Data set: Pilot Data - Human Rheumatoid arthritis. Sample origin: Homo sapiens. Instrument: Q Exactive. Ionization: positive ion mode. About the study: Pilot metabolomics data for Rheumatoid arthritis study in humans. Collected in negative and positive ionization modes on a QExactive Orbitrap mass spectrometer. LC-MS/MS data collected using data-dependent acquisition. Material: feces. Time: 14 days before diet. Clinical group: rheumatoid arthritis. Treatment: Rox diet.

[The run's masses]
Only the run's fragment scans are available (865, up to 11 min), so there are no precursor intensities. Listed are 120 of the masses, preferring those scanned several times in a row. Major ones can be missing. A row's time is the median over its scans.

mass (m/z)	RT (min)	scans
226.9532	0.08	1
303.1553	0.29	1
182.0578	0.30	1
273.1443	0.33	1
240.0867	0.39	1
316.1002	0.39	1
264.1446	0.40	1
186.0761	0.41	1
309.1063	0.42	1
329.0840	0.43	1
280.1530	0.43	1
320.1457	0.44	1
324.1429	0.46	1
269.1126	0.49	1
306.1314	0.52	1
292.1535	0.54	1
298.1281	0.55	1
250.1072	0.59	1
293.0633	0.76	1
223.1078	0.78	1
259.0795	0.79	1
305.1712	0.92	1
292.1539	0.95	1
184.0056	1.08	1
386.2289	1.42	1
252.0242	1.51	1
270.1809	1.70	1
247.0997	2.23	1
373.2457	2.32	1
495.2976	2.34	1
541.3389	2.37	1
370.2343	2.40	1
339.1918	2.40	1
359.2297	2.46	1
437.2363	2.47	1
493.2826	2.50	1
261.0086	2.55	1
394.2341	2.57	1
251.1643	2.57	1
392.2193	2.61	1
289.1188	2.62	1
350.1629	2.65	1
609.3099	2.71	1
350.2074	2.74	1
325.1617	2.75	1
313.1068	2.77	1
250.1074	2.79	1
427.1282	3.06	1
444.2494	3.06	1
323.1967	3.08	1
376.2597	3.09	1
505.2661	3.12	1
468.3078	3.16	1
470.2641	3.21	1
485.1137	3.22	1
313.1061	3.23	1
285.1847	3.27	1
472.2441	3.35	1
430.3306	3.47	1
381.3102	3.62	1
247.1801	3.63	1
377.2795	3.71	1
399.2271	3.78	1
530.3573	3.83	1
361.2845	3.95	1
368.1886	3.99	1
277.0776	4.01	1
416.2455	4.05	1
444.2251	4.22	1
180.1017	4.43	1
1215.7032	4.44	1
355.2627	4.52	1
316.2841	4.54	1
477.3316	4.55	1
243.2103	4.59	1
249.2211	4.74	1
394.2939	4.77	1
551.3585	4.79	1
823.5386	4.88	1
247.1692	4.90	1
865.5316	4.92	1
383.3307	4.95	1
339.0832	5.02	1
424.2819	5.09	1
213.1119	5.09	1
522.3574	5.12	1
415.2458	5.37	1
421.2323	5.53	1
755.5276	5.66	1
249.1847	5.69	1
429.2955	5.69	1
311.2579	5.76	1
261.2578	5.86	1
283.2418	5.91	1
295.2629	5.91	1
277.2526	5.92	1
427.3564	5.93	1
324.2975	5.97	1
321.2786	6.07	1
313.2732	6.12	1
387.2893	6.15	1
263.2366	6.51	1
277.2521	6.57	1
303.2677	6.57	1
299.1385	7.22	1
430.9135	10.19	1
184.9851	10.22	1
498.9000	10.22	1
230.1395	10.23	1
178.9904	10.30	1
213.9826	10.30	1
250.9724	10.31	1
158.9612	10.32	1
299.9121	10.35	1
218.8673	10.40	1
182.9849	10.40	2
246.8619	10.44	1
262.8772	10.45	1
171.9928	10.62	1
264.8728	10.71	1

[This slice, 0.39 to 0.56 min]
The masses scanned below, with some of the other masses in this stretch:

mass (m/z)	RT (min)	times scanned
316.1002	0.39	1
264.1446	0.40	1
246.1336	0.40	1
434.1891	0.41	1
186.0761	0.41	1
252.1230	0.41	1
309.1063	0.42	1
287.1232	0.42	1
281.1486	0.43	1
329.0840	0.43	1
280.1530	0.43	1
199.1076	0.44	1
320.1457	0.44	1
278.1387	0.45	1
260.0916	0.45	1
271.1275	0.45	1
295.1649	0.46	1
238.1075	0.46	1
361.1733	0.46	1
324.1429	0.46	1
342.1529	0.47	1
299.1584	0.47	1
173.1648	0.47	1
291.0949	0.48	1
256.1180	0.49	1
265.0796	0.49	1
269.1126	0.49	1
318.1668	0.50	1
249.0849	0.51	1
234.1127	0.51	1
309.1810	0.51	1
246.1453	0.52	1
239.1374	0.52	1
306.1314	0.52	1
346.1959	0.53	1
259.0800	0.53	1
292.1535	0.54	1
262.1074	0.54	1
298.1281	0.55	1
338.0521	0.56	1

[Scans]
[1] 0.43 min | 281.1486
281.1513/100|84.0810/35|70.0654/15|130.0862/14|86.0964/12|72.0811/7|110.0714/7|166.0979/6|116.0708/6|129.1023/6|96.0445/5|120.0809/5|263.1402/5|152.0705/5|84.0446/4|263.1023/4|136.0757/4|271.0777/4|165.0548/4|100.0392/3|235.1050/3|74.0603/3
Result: Ion formula C14H21N2O4+; adduct and structure open. Class: Carboxylic acids and derivatives.
Annotated peaks: 70.0654 C4H8N+ | 72.0811 C4H10N+ | 74.0603 C3H8NO+ | 84.0446 C4H6NO+ (C10H15NO3 lost) | 84.0810 C5H10N+ (C9H11NO4 lost) | 86.0964 C5H12N+ (C9H9NO4 lost) | 96.0445 C5H6NO+ (C9H15NO3 lost) | 100.0392 C4H6NO2+ (C10H15NO2 lost) | 116.0708 C5H10NO2+ (C9H11NO2 lost) | 120.0809 C8H10N+ (C6H11NO4 lost) | 129.1023 C6H13N2O+ (C8H8O3 lost) | 130.0862 C6H12NO2+ (C8H9NO2 lost) | 136.0757 C8H10NO+ (C6H11NO3 lost) | 152.0705 C8H10NO2+ (C6H11NO2 lost) | 165.0548 C9H9O3+ (C5H12N2O lost) | 166.0979 C10H14O2+• | 281.1513 C14H21N2O4+ precursor

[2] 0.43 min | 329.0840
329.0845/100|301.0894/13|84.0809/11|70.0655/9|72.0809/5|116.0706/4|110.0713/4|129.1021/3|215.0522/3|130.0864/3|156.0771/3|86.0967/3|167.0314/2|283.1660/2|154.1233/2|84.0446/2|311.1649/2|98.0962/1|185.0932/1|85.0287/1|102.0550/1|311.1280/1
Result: Formula candidates: C10H13N6O7+ 0.20. Neutral losses: CO to 301.0894, C6H10O5 to 167.0314. Fragments with one fitting formula: 156.0771 C6H10N3O2+, 116.0706 C5H10NO2+, 110.0713 C5H8N3+, 102.0550 C4H8NO2+, 98.0962 C6H12N+, 86.0967 C5H12N+, 85.0287 C4H5O2+, 84.0809 C5H10N+, 84.0446 C4H6NO+, 72.0809 C4H10N+, 70.0655 C4H8N+. Often a marker: 110.0713 (histidine immonium), 86.0967 (leucine or isoleucine immonium), 84.0809 (lysine or pipecolate immonium); isomers are possible.

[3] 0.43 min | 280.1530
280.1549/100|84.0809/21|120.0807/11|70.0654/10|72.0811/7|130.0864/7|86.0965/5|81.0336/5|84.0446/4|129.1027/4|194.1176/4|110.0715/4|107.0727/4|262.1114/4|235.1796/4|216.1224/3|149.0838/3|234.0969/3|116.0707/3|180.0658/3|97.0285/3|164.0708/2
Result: Fragments with one fitting formula: 130.0864 C6H12NO2+, 129.1027 C6H13N2O+, 120.0807 C8H10N+, 116.0707 C5H10NO2+, 110.0715 C5H8N3+, 97.0285 C5H5O2+, 86.0965 C5H12N+, 84.0809 C5H10N+, 84.0446 C4H6NO+, 81.0336 C5H5O+, 72.0811 C4H10N+, 70.0654 C4H8N+. Often a marker: 120.0807 (phenylalanine immonium), 110.0715 (histidine immonium), 86.0965 (leucine or isoleucine immonium); isomers are possible.

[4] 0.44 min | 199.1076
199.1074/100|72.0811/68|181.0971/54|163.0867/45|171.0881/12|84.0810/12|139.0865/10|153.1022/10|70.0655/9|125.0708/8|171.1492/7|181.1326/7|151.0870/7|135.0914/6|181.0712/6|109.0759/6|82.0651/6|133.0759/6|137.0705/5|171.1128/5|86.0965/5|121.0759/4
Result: Ion formula C9H15N2O3+; adduct and structure open.
Annotated peaks: 70.0655 C4H8N+ (C5H7NO3 lost) | 72.0811 C4H10N+ (C5H5NO3 lost) | 82.0651 C5H8N+ (C4H7NO3 lost) | 84.0810 C5H10N+ (C4H5NO3 lost) | 86.0965 C5H12N+ (C4H3NO3 lost) | 109.0759 C6H9N2+ (C3H6O3 lost) | 121.0759 C7H9N2+ (C2H6O3 lost) | 125.0708 C6H9N2O+ (C3H6O2 lost) | 133.0759 C8H9N2+ | 135.0914 C8H11N2+ (CH2O2 + H2O lost) | 137.0705 C7H9N2O+ (C2H6O2 lost) | 139.0865 C7H11N2O+ (C2H4O2 lost) | 151.0870 C8H11N2O+ (CH4O2 lost) | 153.1022 C8H13N2O+ (CH2O2 lost) | 163.0867 C9H11N2O+ (2 H2O lost) | 171.1128 C8H15N2O2+ (CO lost) | 181.0971 C9H13N2O2+ (H2O lost) | 199.1074 C9H15N2O3+ precursor

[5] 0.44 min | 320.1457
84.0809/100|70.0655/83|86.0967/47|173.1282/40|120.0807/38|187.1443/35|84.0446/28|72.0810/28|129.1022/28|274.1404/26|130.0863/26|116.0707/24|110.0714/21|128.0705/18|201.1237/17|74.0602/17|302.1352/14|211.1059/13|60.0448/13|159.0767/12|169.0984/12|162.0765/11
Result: Formula candidates: C12H22N3O7+ 0.84. If right, neutral C12H21N3O7, [M+H]+. Assuming C12H22N3O7+: assigned product ions: 302.1352 C12H20N3O6+, 274.1404 C11H20N3O5+, 201.1237 C9H17N2O3+, 187.1443 C9H19N2O2+, 173.1282 C8H17N2O2+, 162.0765 C6H12NO4+, 159.0767 C6H11N2O3+, 130.0863 C6H12NO2+, 129.1022 C6H13N2O+, 128.0705 C6H10NO2+, 120.0807 C8H10N+, 116.0707 C5H10NO2+, 110.0714 C5H8N3+, 86.0967 C5H12N+, 84.0809 C5H10N+, 84.0446 C4H6NO+, 74.0602 C3H8NO+, 72.0810 C4H10N+, 70.0655 C4H8N+, 60.0448 C2H6NO+. Neutral losses: H2O to 302.1352, CH2O2 to 274.1404.

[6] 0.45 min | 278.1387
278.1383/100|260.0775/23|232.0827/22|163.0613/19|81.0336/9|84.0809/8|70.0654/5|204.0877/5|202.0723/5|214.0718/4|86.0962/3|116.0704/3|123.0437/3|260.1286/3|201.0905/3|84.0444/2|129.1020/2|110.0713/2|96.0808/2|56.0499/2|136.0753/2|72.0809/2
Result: Ion formula C15H20NO4+; adduct and structure open. This ion alone may not settle the call.

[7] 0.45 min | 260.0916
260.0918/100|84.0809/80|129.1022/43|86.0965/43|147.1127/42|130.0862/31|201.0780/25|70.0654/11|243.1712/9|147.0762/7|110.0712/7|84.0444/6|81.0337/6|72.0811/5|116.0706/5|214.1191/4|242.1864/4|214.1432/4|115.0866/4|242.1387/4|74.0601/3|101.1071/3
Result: Tentative composition C14H14NO4+. The call may need more than this one scan.

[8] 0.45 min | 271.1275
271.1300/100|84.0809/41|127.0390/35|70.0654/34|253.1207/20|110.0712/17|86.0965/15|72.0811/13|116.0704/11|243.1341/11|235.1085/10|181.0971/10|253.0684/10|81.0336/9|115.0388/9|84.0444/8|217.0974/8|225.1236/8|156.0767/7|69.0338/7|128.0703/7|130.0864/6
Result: Fragments with one fitting formula: 130.0864 C6H12NO2+, 128.0703 C6H10NO2+, 127.0390 C6H7O3+, 116.0704 C5H10NO2+, 115.0388 C5H7O3+, 110.0712 C5H8N3+, 86.0965 C5H12N+, 84.0809 C5H10N+, 84.0444 C4H6NO+, 81.0336 C5H5O+, 72.0811 C4H10N+, 70.0654 C4H8N+, 69.0338 C4H5O+. Often a marker: 110.0712 (histidine immonium), 86.0965 (leucine or isoleucine immonium), 84.0809 (lysine or pipecolate immonium); isomers are possible.

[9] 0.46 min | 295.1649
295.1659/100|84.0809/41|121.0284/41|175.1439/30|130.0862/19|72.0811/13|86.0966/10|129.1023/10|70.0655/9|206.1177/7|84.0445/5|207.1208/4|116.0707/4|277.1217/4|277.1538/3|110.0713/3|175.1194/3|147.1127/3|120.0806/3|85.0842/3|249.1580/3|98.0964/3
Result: Ion formula C15H23N2O4+; adduct and structure open.
Annotated peaks: 70.0655 C4H8N+ | 72.0811 C4H10N+ | 84.0445 C4H6NO+ | 84.0809 C5H10N+ | 86.0966 C5H12N+ | 98.0964 C6H12N+ (C9H11NO4 lost) | 116.0707 C5H10NO2+ (C10H13NO2 lost) | 120.0806 C8H10N+ (C7H13NO4 lost) | 121.0284 C7H5O2+ (C8H18N2O2 lost) | 129.1023 C6H13N2O+ (C9H10O3 lost) | 130.0862 C6H12NO2+ (C9H11NO2 lost) | 147.1127 C6H15N2O2+ (C9H8O2 lost) | 175.1439 C8H19N2O2+ (C7H4O2 lost) | 206.1177 C12H16NO2+ (C3H7NO2 lost) | 277.1538 C15H21N2O3+ (H2O lost) | 295.1659 C15H23N2O4+ precursor

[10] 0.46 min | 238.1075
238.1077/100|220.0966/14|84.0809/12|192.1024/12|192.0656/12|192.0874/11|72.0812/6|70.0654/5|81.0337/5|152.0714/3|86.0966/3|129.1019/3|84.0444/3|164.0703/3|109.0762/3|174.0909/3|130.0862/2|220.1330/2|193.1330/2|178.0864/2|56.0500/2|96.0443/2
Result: Ion formula C12H16NO4+; adduct and structure open.
Annotated peaks: 56.0500 C3H6N+ (C9H10O4 lost) | 70.0654 C4H8N+ (C8H8O4 lost) | 72.0812 C4H10N+ (C8H6O4 lost) | 81.0337 C5H5O+ (C7H11NO3 lost) | 84.0444 C4H6NO+ (C8H10O3 lost) | 84.0809 C5H10N+ (C7H6O4 lost) | 86.0966 C5H12N+ (C7H4O4 lost) | 96.0443 C5H6NO+ (C7H10O3 lost) | 130.0862 C6H12NO2+ (C6H4O2 lost) | 152.0714 C8H10NO2+ (C4H6O2 lost) | 164.0703 C9H10NO2+ (C3H6O2 lost) | 174.0909 C11H12NO+ (CH2O2 + H2O lost) | 178.0864 C10H12NO2+ (C2H4O2 lost) | 192.0656 C10H10NO3+ (C2H6O lost) | 192.1024 C11H14NO2+ (CH2O2 lost) | 220.0966 C12H14NO3+ (H2O lost) | 238.1077 C12H16NO4+ precursor

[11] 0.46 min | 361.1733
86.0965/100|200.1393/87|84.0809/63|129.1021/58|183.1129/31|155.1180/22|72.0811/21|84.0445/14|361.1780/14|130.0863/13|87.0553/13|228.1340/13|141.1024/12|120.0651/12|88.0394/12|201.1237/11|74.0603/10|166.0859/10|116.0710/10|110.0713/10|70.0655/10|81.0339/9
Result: Likely formula C14H24N4O7 ([M+H]+, ion C14H25N4O7+).
Annotated peaks: 70.0655 C4H8N+ | 72.0811 C4H10N+ | 74.0603 C3H8NO+ | 81.0339 C5H5O+ | 84.0445 C4H6NO+ | 84.0809 C5H10N+ | 86.0965 C5H12N+ | 87.0553 C3H7N2O+ | 88.0394 C3H6NO2+ | 110.0713 C5H8N3+ | 116.0710 C5H10NO2+ | 120.0651 C4H10NO3+ | 129.1021 C6H13N2O+ | 130.0863 C6H12NO2+ | 141.1024 C7H13N2O+ | 155.1180 C8H15N2O+ | 166.0859 C9H12NO2+ (C5H13N3O5 lost) | 183.1129 C9H15N2O2+ (C5H10N2O5 lost) | 200.1393 C9H18N3O2+ (C5H7NO5 lost) | 201.1237 C9H17N2O3+ (C5H8N2O4 lost) | 228.1340 C10H18N3O3+ (C4H7NO4 lost)

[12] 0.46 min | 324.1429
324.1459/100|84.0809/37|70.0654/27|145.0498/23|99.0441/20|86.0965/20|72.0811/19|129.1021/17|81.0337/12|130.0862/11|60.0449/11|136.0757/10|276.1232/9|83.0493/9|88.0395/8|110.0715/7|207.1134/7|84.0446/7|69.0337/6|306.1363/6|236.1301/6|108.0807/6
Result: Tentative composition C16H22NO6+.
Annotated peaks: 60.0449 C2H6NO+ | 69.0337 C4H5O+ | 70.0654 C4H8N+ | 72.0811 C4H10N+ | 81.0337 C5H5O+ | 83.0493 C5H7O+ | 84.0446 C4H6NO+ | 84.0809 C5H10N+ | 86.0965 C5H12N+ | 88.0395 C3H6NO2+ | 99.0441 C5H7O2+ | 108.0807 C7H10N+ | 130.0862 C6H12NO2+ (C10H10O4 lost) | 136.0757 C8H10NO+ (C8H12O5 lost) | 145.0498 C6H9O4+ (C10H13NO2 lost) | 276.1232 C15H18NO4+ (CH4O2 lost) | 324.1459 C16H22NO6+ precursor

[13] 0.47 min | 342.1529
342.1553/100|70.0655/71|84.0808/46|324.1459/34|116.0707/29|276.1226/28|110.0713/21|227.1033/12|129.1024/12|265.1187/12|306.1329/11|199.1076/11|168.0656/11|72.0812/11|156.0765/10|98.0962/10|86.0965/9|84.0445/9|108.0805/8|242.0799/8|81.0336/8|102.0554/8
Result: Neutral losses: 2 H2O to 306.1329. Fragments with one fitting formula: 168.0656 C8H10NO3+, 156.0765 C6H10N3O2+, 129.1024 C6H13N2O+, 116.0707 C5H10NO2+, 110.0713 C5H8N3+, 108.0805 C7H10N+, 102.0554 C4H8NO2+, 98.0962 C6H12N+, 86.0965 C5H12N+, 84.0808 C5H10N+, 84.0445 C4H6NO+, 81.0336 C5H5O+, 72.0812 C4H10N+, 70.0655 C4H8N+. Often a marker: 110.0713 (histidine immonium), 84.0808 (lysine or pipecolate immonium), 70.0655 (proline immonium); isomers are possible.

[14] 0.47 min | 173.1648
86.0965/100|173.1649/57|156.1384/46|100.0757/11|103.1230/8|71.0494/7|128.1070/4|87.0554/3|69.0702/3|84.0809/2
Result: Likely formula C9H20N2O ([M+H]+, ion C9H21N2O+). Class: Carboximidic acids and derivatives.
Annotated peaks: 71.0494 C4H7O+ (C5H14N2 lost) | 86.0965 C5H12N+ (C4H9NO lost) | 100.0757 C5H10NO+ (C4H11N lost) | 103.1230 C5H15N2+ (C4H6O lost) | 128.1070 C7H14NO+ (C2H7N lost) | 156.1384 C9H18NO+ (NH3 lost) | 173.1649 C9H21N2O+ precursor
Chance of each structure for C9H20N2O [M+H]+: N-(5-aminopentyl)butanamide, CCCC(=O)NCCCCCN (in silico), p=0.11 | N-(5-aminopentyl)-2-methylpropanamide, CC(C)C(=O)NCCCCCN, p=0.05 | something else, p=0.84

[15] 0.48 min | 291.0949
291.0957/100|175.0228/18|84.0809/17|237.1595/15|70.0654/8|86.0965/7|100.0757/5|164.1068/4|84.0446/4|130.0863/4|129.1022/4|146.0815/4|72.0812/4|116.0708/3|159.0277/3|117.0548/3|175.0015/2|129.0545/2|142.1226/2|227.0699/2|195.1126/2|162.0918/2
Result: Tentative composition C12H16N2NaO5+. This ion alone may not settle the call.
Annotated peaks: 70.0654 C4H8N+ | 72.0812 C4H10N+ | 84.0446 C4H6NO+ | 84.0809 C5H10N+ | 86.0965 C5H12N+ | 100.0757 C5H10NO+ (C7H6NNaO4 lost) | 116.0708 C5H10NO2+ (C7H6NNaO3 lost) | 117.0548 C5H9O3+ (C7H7N2NaO2 lost) | 129.0545 C6H9O3+ (C6H7N2NaO2 lost) | 129.1022 C6H13N2O+ (C6H3NaO4 lost) | 130.0863 C6H12NO2+ (C6H4NNaO3 lost) | 146.0815 C6H12NO3+ (C6H4NNaO2 lost) | 162.0918 C10H12NO+ (C2H4NNaO4 lost) | 164.1068 C10H14NO+ (C2H2NNaO4 lost) | 195.1126 C10H15N2O2+ (C2HNaO3 lost) | 291.0957 C12H16N2NaO5+ precursor

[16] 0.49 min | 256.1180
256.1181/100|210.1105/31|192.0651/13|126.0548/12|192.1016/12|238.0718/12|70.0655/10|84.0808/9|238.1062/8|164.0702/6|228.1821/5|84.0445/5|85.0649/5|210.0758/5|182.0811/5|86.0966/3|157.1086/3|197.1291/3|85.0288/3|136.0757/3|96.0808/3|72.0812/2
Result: Ion formula C12H18NO5+; adduct and structure open. This ion alone may not settle the call.
Annotated peaks: 70.0655 C4H8N+ (C8H10O5 lost) | 72.0812 C4H10N+ (C8H8O5 lost) | 84.0445 C4H6NO+ (C8H12O4 lost) | 84.0808 C5H10N+ (C7H8O5 lost) | 85.0288 C4H5O2+ (C8H13NO3 lost) | 85.0649 C5H9O+ (C7H9NO4 lost) | 86.0966 C5H12N+ (C7H6O5 lost) | 96.0808 C6H10N+ (C6H8O5 lost) | 126.0548 C6H8NO2+ (C6H10O3 lost) | 136.0757 C8H10NO+ (C4H8O4 lost) | 164.0702 C9H10NO2+ (C3H8O3 lost) | 182.0811 C9H12NO3+ (C3H6O2 lost) | 192.0651 C10H10NO3+ | 192.1016 C11H14NO2+ (CH2O2 + H2O lost) | 210.0758 C10H12NO4+ (C2H6O lost) | 256.1181 C12H18NO5+ precursor

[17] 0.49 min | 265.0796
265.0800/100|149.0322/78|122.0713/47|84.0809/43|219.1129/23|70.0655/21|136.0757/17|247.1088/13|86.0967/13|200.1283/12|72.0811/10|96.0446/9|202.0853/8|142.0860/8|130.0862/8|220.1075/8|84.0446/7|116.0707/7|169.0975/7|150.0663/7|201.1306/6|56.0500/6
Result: Tentatively Thymidine, Cc1cn(C2CC(O)C(CO)O2)c(=O)[nH]c1=O (C10H14N2O5, [M+Na]+). Class: Pyrimidine nucleosides. This scan alone may not settle the call.
Annotated peaks: 56.0500 C3H6N+ | 70.0655 C4H8N+ (C6H6NNaO5 lost) | 72.0811 C4H10N+ (C6H4NNaO5 lost) | 84.0446 C4H6NO+ (C6H8NNaO4 lost) | 84.0809 C5H10N+ (C5H4NNaO5 lost) | 86.0967 C5H12N+ (C5H2NNaO5 lost) | 96.0446 C5H6NO+ (C5H8NNaO4 lost) | 116.0707 C5H10NO2+ (C5H4NNaO3 lost) | 130.0862 C6H12NO2+ (C4H2NNaO3 lost) | 136.0757 C8H10NO+ (C2H4NNaO4 lost) | 142.0860 C7H12NO2+ (C3H2NNaO3 lost) | 149.0322 C5H6N2NaO2+ (C5H8O3 lost) | 169.0975 C8H13N2O2+ (C2HNaO3 lost) | 265.0800 C10H14N2NaO5+ precursor
Chance of each structure for C10H14N2O5 [M+Na]+: Thymidine, Cc1cn(C2CC(O)C(CO)O2)c(=O)[nH]c1=O, p=0.63 | Cc1cn(C2OCC(O)C2CO)c(=O)nc1O, p=0.04 | something else, p=0.33

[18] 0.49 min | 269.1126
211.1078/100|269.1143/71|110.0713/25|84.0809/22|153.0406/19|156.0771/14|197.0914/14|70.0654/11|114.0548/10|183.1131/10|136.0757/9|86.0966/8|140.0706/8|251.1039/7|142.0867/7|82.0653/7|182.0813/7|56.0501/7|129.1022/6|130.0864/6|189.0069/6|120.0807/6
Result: Formula candidates: C12H17N2O5+ 0.64. If right, neutral C12H16N2O5, [M+H]+. Assuming C12H17N2O5+: assigned product ions: 211.1078 C10H15N2O3+, 197.0914 C9H13N2O3+, 183.1131 C9H15N2O2+, 182.0813 C9H12NO3+, 142.0867 C7H12NO2+, 140.0706 C7H10NO2+, 136.0757 C8H10NO+, 130.0864 C6H12NO2+, 129.1022 C6H13N2O+, 120.0807 C8H10N+, 114.0548 C5H8NO2+, 86.0966 C5H12N+, 84.0809 C5H10N+, 82.0653 C5H8N+, 70.0654 C4H8N+, 56.0501 C3H6N+.

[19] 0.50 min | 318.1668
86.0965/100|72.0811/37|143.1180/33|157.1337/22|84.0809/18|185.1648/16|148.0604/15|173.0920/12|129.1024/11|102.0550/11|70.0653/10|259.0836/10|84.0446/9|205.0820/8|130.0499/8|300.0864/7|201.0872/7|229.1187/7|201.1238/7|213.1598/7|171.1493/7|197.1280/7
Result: Likely formula C13H23N3O6 ([M+H]+, ion C13H24N3O6+). Class: Polypeptides.
Annotated peaks: 70.0653 C4H8N+ | 72.0811 C4H10N+ | 84.0446 C4H6NO+ | 84.0809 C5H10N+ | 86.0965 C5H12N+ | 102.0550 C4H8NO2+ | 129.1024 C6H13N2O+ (C7H11NO5 lost) | 130.0499 C5H8NO3+ (C8H16N2O3 lost) | 143.1180 C7H15N2O+ (C6H9NO5 lost) | 148.0604 C5H10NO4+ (C8H14N2O2 lost) | 157.1337 C8H17N2O+ (C5H7NO5 lost) | 171.1493 C9H19N2O+ (C4H5NO5 lost) | 173.0920 C7H13N2O3+ (C6H11NO3 lost) | 185.1648 C10H21N2O+ (C3H3NO5 lost) | 197.1280 C10H17N2O2+ (C3H7NO4 lost) | 201.0872 C8H13N2O4+ (C5H11NO2 lost) | 201.1238 C9H17N2O3+ (C4H7NO3 lost) | 205.0820 C7H13N2O5+ (C6H11NO lost) | 213.1598 C11H21N2O2+ (C2H3NO4 lost) | 229.1187 C10H17N2O4+ (C3H7NO2 lost)

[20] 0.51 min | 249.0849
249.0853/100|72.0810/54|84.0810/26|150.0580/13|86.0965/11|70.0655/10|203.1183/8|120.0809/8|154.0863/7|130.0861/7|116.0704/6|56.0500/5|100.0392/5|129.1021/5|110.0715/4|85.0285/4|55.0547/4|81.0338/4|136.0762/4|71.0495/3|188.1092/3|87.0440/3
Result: [M+Na]+ of C10H14N2O4; a weak lead is Cyclo(Pro-Glu), O=C(O)CCC1NC(=O)C2CCCN2C1=O or something close to it. Class: Carboxylic acids and derivatives. This ion alone may not settle the call.
Annotated peaks: 55.0547 C4H7+ (C6H7N2NaO4 lost) | 56.0500 C3H6N+ (C7H8NNaO4 lost) | 70.0655 C4H8N+ (C6H6NNaO4 lost) | 71.0495 C4H7O+ (C6H7N2NaO3 lost) | 72.0810 C4H10N+ (C6H4NNaO4 lost) | 81.0338 C5H5O+ (C5H9N2NaO3 lost) | 84.0810 C5H10N+ (C5H4NNaO4 lost) | 85.0285 C4H5O2+ (C6H9N2NaO2 lost) | 86.0965 C5H12N+ (C5H2NNaO4 lost) | 87.0440 C4H7O2+ (C6H7N2NaO2 lost) | 100.0392 C4H6NO2+ (C6H8NNaO2 lost) | 116.0704 C5H10NO2+ (C5H4NNaO2 lost) | 120.0809 C8H10N+ (C2H4NNaO4 lost) | 129.1021 C6H13N2O+ (C4HNaO3 lost) | 130.0861 C6H12NO2+ (C4H2NNaO2 lost) | 136.0762 C8H10NO+ (C2H4NNaO3 lost) | 154.0863 C8H12NO2+ (C2H2NNaO2 lost) | 249.0853 C10H14N2NaO4+ precursor

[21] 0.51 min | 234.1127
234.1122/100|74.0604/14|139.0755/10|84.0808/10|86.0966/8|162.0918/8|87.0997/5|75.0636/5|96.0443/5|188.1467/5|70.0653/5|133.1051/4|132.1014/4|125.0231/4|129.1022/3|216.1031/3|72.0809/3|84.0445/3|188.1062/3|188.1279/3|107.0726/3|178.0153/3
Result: Ion formula C13H16NO3+; adduct and structure open.
Annotated peaks: 70.0653 C4H8N+ (C9H8O3 lost) | 72.0809 C4H10N+ (C9H6O3 lost) | 74.0604 C3H8NO+ (C10H8O2 lost) | 84.0445 C4H6NO+ (C9H10O2 lost) | 84.0808 C5H10N+ (C8H6O3 lost) | 86.0966 C5H12N+ (C8H4O3 lost) | 96.0443 C5H6NO+ (C8H10O2 lost) | 107.0726 C7H9N+• | 125.0231 C6H5O3+ (C7H11N lost) | 139.0755 C8H11O2+ (C5H5NO lost) | 162.0918 C10H12NO+ (C3H4O2 lost) | 188.1062 C12H14NO+ (CH2O2 lost) | 234.1122 C13H16NO3+ precursor

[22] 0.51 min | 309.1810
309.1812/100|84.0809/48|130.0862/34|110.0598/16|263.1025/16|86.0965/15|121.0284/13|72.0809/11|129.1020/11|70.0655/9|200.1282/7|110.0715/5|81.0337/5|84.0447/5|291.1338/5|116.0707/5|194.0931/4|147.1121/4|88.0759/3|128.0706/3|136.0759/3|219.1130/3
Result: Tentative composition C16H25N2O4+.
Annotated peaks: 70.0655 C4H8N+ | 72.0809 C4H10N+ | 81.0337 C5H5O+ | 84.0447 C4H6NO+ | 84.0809 C5H10N+ | 86.0965 C5H12N+ | 88.0759 C4H10NO+ | 110.0598 C6H8NO+ (C10H17NO3 lost) | 116.0707 C5H10NO2+ (C11H15NO2 lost) | 121.0284 C7H5O2+ (C9H20N2O2 lost) | 128.0706 C6H10NO2+ (C10H15NO2 lost) | 129.1020 C6H13N2O+ (C10H12O3 lost) | 130.0862 C6H12NO2+ (C10H13NO2 lost) | 136.0759 C8H10NO+ (C8H15NO3 lost) | 147.1121 C6H15N2O2+ (C10H10O2 lost) | 200.1282 C10H18NO3+ (C6H7NO lost) | 219.1130 C12H15N2O2+ (C4H10O2 lost) | 309.1812 C16H25N2O4+ precursor

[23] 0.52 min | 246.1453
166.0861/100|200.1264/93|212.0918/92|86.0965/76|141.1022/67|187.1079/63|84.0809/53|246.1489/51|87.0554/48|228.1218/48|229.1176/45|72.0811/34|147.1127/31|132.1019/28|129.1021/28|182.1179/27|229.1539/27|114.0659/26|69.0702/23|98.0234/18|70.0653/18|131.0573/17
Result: Likely formula C10H19N3O4 ([M+H]+, ion C10H20N3O4+). Class: Carboxylic acids and derivatives.
Annotated peaks: 69.0702 C5H9+ (C5H11N3O4 lost) | 70.0653 C4H8N+ (C6H12N2O4 lost) | 72.0811 C4H10N+ (C6H10N2O4 lost) | 84.0809 C5H10N+ (C5H10N2O4 lost) | 86.0965 C5H12N+ (C5H8N2O4 lost) | 87.0554 C3H7N2O+ (C7H13NO3 lost) | 98.0234 C4H4NO2+ (C6H16N2O2 lost) | 114.0659 C4H8N3O+ (C6H12O3 lost) | 129.1021 C6H13N2O+ (C4H7NO3 lost) | 132.1019 C6H14NO2+ (C4H6N2O2 lost) | 141.1022 C7H13N2O+ (C3H7NO3 lost) | 147.1127 C6H15N2O2+ (C4H5NO2 lost) | 166.0861 C9H12NO2+ | 187.1079 C8H15N2O3+ (C2H5NO lost) | 229.1176 C10H17N2O4+ (NH3 lost)

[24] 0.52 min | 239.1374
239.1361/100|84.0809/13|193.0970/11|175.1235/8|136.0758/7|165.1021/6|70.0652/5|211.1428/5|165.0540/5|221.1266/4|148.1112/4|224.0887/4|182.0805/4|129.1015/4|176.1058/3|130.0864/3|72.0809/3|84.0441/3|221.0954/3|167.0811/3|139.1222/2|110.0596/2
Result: Neutral losses: H2O to 221.1266, CO to 211.1428. Fragments with one fitting formula: 165.1021 C9H13N2O+, 136.0758 C8H10NO+, 130.0864 C6H12NO2+, 84.0809 C5H10N+, 84.0441 C4H6NO+, 72.0809 C4H10N+, 70.0652 C4H8N+. Often a marker: 136.0758 (tyrosine immonium), 84.0809 (lysine or pipecolate immonium), 84.0441 (glutamate or glutamine fragment); isomers are possible.

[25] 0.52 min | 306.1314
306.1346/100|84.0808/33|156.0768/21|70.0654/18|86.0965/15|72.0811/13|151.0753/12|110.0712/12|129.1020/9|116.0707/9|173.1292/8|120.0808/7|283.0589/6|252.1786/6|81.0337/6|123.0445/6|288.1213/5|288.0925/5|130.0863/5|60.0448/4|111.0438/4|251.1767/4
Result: Formula candidates: C12H16N7O3+ 0.48. Neutral losses: H2O to 288.1213. Fragments with one fitting formula: 156.0768 C6H10N3O2+, 130.0863 C6H12NO2+, 129.1020 C6H13N2O+, 123.0445 C7H7O2+, 120.0808 C8H10N+, 116.0707 C5H10NO2+, 111.0438 C6H7O2+, 110.0712 C5H8N3+, 86.0965 C5H12N+, 84.0808 C5H10N+, 81.0337 C5H5O+, 72.0811 C4H10N+, 70.0654 C4H8N+, 60.0448 C2H6NO+. Often a marker: 120.0808 (phenylalanine immonium), 110.0712 (histidine immonium), 86.0965 (leucine or isoleucine immonium); isomers are possible.

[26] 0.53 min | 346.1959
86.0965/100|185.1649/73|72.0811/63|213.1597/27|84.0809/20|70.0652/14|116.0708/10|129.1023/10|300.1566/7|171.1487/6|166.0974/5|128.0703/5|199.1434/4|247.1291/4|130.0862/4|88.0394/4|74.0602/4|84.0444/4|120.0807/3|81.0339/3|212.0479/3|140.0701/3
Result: [M+H]+ of C15H27N3O6; a weak lead is Val-Val-Glu, CC(C)C(N)C(=O)NC(C(=O)NC(CCC(=O)O)C(=O)O)C(C)C or something close to it.
Annotated peaks: 70.0652 C4H8N+ | 72.0811 C4H10N+ | 84.0809 C5H10N+ | 86.0965 C5H12N+ | 116.0708 C5H10NO2+ | 128.0703 C6H10NO2+ | 129.1023 C6H13N2O+ | 166.0974 C8H12N3O+ (C7H16O5 lost) | 171.1487 C9H19N2O+ (C6H9NO5 lost) | 185.1649 C10H21N2O+ (C5H7NO5 lost) | 199.1434 C10H19N2O2+ (C5H9NO4 lost) | 213.1597 C11H21N2O2+ (C4H7NO4 lost)
Chance of each structure for C15H27N3O6 [M+H]+: Val-Val-Glu, CC(C)C(N)C(=O)NC(C(=O)NC(CCC(=O)O)C(=O)O)C(C)C, p=0.42 | Val-Glu-Val, CC(C)C(N)C(=O)NC(CCC(=O)O)C(=O)NC(C(=O)O)C(C)C, p=0.03 | something else, p=0.55

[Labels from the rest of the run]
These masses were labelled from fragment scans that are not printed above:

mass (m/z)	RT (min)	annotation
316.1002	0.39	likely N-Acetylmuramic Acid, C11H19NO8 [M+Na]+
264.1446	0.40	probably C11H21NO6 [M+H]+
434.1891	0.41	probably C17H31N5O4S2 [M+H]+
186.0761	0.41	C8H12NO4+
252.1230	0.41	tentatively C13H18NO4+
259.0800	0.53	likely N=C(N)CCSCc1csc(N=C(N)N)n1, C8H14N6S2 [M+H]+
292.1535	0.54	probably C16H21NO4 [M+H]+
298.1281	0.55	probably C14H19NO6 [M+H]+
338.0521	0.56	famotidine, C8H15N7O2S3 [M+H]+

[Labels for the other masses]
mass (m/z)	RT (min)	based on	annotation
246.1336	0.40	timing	probably [M+H-H2O]+ of the molecule that gives 264.1446 (C11H21NO6)
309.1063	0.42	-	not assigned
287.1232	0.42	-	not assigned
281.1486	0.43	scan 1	C14H21N2O4+
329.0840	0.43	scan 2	not assigned
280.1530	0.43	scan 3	not assigned
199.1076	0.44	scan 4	C9H15N2O3+
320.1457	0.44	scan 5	not assigned
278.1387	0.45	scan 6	probably C15H20NO4+
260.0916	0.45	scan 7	tentatively C14H14NO4+
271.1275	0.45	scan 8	not assigned
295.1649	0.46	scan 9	C15H23N2O4+
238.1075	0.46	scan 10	C12H16NO4+
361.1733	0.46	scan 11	probably C14H24N4O7 [M+H]+
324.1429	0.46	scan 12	tentatively C16H22NO6+
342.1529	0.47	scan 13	not assigned
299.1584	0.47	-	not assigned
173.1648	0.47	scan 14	probably C9H20N2O [M+H]+
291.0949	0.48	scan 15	tentatively C12H16N2NaO5+
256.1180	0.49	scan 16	probably C12H18NO5+
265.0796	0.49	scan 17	tentatively Thymidine, C10H14N2O5 [M+Na]+
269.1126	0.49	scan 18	not assigned
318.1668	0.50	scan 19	probably C13H23N3O6 [M+H]+
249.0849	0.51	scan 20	tentatively Cyclo(Pro-Glu) or an isomer, C10H14N2O4 [M+Na]+
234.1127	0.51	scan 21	C13H16NO3+
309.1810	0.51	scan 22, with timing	probably [M+NH4]+ of the molecule that gives 292.1535 (C16H21NO4)
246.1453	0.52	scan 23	probably C10H19N3O4 [M+H]+
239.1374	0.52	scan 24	not assigned
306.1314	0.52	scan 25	not assigned
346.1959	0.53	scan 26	tentatively Val-Val-Glu or an isomer, C15H27N3O6 [M+H]+
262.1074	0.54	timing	probably [M+H-2H2O]+ of the molecule that gives 298.1281 (C14H19NO6)

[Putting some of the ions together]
- At 0.40 min, 2 masses probably come from one molecule, C11H21NO6: 264.1446 [M+H]+ and 246.1336 [M+H-H2O]+.
- At 0.54 min, 2 masses probably come from one molecule, C16H21NO4: 292.1535 [M+H]+ and 309.1810 [M+NH4]+.
- At 0.55 min, 2 masses probably come from one molecule, C14H19NO6: 298.1281 [M+H]+ and 262.1074 [M+H-2H2O]+.